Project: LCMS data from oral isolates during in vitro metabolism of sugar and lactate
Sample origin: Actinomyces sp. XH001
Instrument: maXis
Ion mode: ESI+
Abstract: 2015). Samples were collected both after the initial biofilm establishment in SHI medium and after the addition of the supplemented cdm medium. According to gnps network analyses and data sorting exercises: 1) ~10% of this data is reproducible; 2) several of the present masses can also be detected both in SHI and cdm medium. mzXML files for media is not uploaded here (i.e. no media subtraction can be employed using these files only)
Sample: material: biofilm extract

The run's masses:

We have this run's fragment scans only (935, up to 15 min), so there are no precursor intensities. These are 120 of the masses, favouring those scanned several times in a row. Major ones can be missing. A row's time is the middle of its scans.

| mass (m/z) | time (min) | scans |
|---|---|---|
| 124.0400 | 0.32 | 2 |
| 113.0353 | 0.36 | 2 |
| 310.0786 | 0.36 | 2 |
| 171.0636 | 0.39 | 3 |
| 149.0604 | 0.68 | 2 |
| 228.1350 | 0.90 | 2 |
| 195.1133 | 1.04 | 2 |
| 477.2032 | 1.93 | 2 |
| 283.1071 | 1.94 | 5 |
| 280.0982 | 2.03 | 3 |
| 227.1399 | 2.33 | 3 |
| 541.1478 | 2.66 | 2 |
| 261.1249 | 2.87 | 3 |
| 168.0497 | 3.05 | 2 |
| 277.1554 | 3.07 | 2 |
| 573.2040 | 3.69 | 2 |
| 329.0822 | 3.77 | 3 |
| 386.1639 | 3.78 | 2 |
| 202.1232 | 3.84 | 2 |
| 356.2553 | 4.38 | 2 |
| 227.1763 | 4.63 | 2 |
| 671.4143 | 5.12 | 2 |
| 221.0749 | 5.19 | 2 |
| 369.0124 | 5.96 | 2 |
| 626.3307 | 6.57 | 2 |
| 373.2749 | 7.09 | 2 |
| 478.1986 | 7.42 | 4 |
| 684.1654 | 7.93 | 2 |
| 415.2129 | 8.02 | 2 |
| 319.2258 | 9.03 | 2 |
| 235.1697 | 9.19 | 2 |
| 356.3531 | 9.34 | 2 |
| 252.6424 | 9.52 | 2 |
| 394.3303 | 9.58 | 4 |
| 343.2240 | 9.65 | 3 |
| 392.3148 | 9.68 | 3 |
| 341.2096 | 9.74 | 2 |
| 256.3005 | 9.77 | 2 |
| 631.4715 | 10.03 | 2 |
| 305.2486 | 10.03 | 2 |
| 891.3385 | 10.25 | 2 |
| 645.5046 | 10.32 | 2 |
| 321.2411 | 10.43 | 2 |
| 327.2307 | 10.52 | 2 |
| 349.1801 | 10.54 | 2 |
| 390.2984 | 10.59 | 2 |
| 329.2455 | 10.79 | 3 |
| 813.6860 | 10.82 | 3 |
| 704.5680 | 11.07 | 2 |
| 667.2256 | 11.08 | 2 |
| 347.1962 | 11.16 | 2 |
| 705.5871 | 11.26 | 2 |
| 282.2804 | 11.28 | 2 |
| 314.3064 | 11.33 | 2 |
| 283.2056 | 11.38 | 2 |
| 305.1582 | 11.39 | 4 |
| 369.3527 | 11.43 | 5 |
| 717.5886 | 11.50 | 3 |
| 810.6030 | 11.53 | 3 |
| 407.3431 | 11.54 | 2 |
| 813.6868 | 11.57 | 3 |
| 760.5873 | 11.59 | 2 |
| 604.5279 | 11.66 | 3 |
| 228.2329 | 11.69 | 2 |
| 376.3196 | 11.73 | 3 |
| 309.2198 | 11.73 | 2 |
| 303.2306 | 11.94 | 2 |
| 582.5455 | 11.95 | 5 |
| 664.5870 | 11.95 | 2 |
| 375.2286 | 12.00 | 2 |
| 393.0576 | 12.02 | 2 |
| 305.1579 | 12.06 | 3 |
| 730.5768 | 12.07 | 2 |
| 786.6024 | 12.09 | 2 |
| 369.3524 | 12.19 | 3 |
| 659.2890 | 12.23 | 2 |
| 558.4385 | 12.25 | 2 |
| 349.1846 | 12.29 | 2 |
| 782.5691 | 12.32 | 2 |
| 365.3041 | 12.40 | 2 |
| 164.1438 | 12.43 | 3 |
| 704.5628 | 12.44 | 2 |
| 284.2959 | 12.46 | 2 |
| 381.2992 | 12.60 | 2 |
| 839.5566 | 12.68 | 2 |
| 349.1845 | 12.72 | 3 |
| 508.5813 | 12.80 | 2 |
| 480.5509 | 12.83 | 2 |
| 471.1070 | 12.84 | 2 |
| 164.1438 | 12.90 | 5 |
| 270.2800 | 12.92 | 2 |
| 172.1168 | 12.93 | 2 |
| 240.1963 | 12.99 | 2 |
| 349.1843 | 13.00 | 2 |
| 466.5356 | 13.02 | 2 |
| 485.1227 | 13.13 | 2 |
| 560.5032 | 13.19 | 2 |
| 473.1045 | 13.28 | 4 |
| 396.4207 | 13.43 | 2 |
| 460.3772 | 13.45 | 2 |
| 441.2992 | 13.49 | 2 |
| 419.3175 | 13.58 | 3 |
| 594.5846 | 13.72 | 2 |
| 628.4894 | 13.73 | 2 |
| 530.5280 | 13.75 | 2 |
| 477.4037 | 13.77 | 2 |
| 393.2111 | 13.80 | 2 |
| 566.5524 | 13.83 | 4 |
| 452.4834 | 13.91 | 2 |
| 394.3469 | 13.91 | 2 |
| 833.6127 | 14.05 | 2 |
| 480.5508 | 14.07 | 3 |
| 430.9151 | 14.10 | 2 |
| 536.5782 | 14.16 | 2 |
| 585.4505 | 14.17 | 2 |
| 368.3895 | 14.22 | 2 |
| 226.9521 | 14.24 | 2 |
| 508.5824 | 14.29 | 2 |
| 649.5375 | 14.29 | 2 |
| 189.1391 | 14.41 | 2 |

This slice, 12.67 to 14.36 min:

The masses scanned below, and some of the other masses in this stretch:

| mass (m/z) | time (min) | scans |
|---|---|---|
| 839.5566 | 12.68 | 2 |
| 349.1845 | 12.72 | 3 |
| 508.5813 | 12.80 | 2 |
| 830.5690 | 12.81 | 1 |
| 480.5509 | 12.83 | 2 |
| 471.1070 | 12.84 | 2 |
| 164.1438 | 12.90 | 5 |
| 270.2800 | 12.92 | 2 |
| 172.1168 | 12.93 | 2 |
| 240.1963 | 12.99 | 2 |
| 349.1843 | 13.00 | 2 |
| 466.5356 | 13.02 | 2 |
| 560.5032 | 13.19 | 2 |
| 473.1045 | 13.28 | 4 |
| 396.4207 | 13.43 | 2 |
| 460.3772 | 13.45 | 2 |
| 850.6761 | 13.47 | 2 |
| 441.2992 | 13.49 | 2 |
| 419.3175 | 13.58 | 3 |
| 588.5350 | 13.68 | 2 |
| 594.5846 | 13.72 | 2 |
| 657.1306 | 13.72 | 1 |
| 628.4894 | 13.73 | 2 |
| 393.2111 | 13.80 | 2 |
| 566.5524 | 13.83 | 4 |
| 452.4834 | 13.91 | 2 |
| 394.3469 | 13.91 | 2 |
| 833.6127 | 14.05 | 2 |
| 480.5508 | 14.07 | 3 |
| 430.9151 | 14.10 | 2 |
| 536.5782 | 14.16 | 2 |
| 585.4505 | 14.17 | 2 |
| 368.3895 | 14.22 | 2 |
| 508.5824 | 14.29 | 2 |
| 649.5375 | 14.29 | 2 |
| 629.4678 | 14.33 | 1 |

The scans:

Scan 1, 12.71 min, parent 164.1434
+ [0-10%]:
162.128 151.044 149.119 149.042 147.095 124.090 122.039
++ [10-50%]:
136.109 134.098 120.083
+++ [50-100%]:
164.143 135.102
Ion C11H18N+, likely [M+H]+ of C11H17N; structure open. A better scan would help confirm this. Estimated probability 0.90.

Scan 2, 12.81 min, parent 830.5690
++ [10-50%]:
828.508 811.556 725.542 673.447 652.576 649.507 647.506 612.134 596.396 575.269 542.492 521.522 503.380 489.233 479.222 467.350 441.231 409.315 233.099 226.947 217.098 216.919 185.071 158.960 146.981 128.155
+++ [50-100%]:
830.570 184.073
Tentatively the lipid PC 40:7;O (C48H82NO9P, [M+H-H2O]+). Estimated probability 0.58.

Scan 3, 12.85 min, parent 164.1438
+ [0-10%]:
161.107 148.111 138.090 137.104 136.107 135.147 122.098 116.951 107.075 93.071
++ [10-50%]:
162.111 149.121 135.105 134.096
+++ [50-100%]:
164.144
Ion C11H18N+, likely [M+H]+ of C11H17N; structure open. Estimated probability 0.85.

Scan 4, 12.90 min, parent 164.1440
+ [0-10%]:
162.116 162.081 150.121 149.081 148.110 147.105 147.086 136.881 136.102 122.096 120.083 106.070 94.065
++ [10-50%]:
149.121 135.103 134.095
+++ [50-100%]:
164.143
Losses from the precursor: C3H6 to 122.096. Ion C11H18N+, likely [M+H]+ of C11H17N; structure open. A better scan would help confirm this. Estimated probability 0.91.

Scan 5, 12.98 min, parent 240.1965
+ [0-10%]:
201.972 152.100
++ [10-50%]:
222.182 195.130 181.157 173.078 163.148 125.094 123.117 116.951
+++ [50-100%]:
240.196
Tentative composition C14H26NO2+. A better scan would help confirm this.

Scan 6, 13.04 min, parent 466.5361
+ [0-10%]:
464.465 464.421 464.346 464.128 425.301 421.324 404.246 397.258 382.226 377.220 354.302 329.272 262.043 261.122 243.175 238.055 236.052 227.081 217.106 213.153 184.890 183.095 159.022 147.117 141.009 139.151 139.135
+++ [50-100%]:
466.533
Tentative composition C32H68N+. A better scan would help confirm this.

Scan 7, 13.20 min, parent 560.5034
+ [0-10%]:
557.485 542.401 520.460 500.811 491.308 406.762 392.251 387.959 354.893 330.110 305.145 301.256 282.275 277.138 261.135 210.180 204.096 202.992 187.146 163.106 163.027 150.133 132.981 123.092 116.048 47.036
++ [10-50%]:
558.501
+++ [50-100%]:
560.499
Tentative composition C34H67NNaO3+. Another ion of the same compound would help confirm this.

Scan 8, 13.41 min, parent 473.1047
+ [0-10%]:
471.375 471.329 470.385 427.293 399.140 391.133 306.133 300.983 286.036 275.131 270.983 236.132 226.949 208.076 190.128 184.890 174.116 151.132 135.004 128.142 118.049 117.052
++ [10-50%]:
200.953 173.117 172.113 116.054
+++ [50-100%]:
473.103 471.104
Low-mass fragments fit 128.142 C8H18N+, 118.049 C4H8NO3+.

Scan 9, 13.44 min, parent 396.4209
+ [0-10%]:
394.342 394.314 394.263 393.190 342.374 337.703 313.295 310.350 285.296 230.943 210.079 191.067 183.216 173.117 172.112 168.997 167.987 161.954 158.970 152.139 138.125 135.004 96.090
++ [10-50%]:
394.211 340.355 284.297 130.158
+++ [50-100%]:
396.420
Losses from the precursor: C4H8 to 340.355. Tentative composition C26H54NO+. A better scan would help confirm this.

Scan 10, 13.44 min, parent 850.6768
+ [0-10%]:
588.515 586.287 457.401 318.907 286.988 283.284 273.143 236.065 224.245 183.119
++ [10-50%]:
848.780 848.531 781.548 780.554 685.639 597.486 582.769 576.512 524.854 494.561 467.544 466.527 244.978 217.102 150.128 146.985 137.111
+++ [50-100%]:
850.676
Composition C48H93NNaO9+; not identified further. Another ion of the same compound would help confirm this.

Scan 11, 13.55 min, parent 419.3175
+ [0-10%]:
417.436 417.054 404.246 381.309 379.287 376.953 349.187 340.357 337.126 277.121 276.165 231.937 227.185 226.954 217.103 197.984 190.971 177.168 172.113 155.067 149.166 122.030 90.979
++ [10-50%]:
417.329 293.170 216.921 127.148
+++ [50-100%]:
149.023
Tentative composition C26H43O4+. Estimated probability 0.81.

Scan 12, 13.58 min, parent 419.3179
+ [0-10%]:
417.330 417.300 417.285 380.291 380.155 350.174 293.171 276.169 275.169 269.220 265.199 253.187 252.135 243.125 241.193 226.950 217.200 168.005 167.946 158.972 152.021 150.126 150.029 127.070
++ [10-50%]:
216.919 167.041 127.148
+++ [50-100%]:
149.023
Peaks explained: 149.023 C8H5O3+, 127.148 C9H19+. Ion C26H43O4+, likely [M+H]+ of C26H42O4; structure open. Estimated probability 0.76.

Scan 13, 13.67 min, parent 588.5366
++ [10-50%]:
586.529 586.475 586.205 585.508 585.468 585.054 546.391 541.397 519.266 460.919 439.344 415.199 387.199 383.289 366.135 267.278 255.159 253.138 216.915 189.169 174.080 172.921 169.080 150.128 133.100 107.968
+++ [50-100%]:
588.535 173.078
Tentative composition C36H71NNaO3+. Another ion of the same compound would help confirm this. Much of the strong signal is not assigned to this ion.

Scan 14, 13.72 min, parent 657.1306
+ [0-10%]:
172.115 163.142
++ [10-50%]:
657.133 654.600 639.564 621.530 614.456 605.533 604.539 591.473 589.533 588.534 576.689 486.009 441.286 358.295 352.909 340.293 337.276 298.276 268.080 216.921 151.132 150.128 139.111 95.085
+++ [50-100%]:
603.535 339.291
Low-mass fragments fit 163.142 C7H19N2O2+, 150.128 C10H16N+.

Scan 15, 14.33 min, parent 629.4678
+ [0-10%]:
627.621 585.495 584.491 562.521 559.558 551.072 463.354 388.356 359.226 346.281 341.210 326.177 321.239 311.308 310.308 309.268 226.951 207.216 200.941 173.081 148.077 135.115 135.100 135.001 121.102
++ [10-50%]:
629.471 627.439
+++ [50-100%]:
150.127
Low-mass fragments fit 135.100 C6H15O3+, 121.102 C9H13+.

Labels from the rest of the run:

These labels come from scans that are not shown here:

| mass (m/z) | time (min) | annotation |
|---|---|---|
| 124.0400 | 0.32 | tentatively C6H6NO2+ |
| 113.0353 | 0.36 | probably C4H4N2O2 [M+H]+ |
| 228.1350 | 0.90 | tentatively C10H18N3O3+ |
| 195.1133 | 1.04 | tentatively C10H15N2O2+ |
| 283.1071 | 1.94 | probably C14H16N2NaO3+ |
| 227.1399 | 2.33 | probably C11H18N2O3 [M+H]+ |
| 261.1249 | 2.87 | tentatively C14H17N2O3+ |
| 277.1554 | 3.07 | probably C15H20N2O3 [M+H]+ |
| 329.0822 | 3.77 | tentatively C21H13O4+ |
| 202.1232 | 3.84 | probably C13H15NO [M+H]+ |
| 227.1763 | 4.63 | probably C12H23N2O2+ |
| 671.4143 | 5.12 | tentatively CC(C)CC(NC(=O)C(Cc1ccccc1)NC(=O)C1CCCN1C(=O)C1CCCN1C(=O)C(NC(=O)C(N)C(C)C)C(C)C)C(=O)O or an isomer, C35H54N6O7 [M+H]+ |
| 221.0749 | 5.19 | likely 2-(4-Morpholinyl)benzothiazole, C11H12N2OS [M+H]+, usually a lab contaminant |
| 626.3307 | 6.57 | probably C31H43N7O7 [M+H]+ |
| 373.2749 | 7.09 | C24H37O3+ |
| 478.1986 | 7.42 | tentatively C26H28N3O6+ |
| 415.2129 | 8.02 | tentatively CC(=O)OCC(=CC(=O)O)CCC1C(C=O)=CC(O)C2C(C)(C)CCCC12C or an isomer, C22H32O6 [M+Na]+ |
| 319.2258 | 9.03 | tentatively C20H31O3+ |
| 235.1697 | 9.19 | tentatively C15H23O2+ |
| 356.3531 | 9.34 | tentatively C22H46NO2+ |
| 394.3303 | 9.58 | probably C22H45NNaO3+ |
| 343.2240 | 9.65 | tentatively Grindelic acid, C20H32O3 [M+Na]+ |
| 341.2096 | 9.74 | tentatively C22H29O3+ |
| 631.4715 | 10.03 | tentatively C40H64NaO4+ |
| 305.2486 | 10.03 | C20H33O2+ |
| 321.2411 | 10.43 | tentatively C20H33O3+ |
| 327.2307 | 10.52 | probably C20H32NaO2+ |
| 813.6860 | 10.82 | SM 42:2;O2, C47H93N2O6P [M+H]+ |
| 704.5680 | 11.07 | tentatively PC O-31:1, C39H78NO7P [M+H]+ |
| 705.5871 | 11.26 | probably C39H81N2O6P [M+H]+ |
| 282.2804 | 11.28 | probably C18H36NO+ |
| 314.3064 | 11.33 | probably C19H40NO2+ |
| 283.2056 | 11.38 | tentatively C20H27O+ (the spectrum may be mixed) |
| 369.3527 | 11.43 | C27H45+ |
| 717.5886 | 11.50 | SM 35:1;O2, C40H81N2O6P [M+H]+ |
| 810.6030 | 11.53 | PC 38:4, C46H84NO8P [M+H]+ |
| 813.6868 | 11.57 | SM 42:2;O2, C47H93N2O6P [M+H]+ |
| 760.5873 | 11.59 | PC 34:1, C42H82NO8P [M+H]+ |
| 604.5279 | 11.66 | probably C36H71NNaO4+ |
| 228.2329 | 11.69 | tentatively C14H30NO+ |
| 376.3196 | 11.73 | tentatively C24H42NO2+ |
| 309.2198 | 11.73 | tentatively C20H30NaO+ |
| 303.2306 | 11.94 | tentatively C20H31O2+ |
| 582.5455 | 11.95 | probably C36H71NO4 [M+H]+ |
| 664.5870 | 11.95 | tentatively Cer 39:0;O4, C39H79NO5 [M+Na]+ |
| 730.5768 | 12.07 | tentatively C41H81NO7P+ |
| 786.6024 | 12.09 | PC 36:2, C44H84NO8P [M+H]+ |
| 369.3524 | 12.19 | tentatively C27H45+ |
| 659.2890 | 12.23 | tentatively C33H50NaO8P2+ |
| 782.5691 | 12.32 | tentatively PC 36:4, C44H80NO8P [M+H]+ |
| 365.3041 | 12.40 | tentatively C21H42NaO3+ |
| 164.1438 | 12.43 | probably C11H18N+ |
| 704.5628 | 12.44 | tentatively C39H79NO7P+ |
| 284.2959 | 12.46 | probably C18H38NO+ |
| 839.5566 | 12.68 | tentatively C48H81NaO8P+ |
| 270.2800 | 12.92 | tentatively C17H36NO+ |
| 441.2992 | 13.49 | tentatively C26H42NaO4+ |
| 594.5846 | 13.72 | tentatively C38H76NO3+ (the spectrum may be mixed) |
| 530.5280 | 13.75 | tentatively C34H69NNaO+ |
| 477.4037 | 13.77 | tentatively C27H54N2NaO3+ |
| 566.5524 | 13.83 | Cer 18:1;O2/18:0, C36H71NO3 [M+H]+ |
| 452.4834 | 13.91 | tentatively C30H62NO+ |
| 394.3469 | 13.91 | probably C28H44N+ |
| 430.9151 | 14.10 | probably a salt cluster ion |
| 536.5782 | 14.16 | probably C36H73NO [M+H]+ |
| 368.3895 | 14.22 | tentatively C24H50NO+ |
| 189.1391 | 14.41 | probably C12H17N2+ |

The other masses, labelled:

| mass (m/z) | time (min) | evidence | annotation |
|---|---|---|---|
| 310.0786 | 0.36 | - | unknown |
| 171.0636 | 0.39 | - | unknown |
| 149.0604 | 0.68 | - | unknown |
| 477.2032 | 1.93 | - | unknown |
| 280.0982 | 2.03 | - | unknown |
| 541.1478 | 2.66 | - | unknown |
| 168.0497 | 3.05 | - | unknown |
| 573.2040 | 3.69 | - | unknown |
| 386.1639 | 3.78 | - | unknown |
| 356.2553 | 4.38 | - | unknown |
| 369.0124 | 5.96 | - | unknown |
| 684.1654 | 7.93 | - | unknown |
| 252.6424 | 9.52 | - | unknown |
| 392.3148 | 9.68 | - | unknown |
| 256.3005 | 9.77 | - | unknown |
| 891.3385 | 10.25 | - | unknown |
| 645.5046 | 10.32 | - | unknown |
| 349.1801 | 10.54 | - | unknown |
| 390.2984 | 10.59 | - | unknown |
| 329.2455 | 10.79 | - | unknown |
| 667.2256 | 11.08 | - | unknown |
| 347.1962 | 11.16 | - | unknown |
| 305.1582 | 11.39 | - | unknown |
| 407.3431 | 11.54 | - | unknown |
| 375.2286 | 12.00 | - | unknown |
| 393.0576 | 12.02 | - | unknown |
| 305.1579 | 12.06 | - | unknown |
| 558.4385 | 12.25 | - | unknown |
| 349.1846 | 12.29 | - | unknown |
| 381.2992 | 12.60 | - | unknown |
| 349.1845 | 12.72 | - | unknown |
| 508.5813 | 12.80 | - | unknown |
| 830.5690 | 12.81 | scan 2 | tentatively PC 40:7;O, C48H82NO9P [M+H-H2O]+ |
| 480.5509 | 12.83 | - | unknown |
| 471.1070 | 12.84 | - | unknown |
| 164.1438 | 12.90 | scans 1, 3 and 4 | probably C11H17N [M+H]+ |
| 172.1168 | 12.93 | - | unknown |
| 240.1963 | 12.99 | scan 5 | tentatively C14H26NO2+ |
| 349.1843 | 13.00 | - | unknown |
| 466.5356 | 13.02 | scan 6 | tentatively C32H68N+ |
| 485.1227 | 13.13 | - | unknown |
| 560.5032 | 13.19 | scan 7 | tentatively C34H67NNaO3+ |
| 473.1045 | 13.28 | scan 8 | unknown |
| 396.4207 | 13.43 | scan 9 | tentatively C26H54NO+ |
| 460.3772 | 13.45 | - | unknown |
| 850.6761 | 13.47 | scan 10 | probably C48H93NNaO9+ |
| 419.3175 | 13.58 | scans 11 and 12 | probably C26H42O4 [M+H]+ |
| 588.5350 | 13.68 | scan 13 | tentatively C36H71NNaO3+ (the spectrum may be mixed) |
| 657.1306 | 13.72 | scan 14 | unknown |
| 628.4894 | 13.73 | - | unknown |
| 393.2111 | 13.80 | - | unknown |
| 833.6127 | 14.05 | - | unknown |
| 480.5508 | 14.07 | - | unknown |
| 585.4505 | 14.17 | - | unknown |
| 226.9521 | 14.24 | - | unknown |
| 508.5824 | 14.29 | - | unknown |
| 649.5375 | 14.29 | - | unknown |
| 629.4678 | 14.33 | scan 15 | unknown |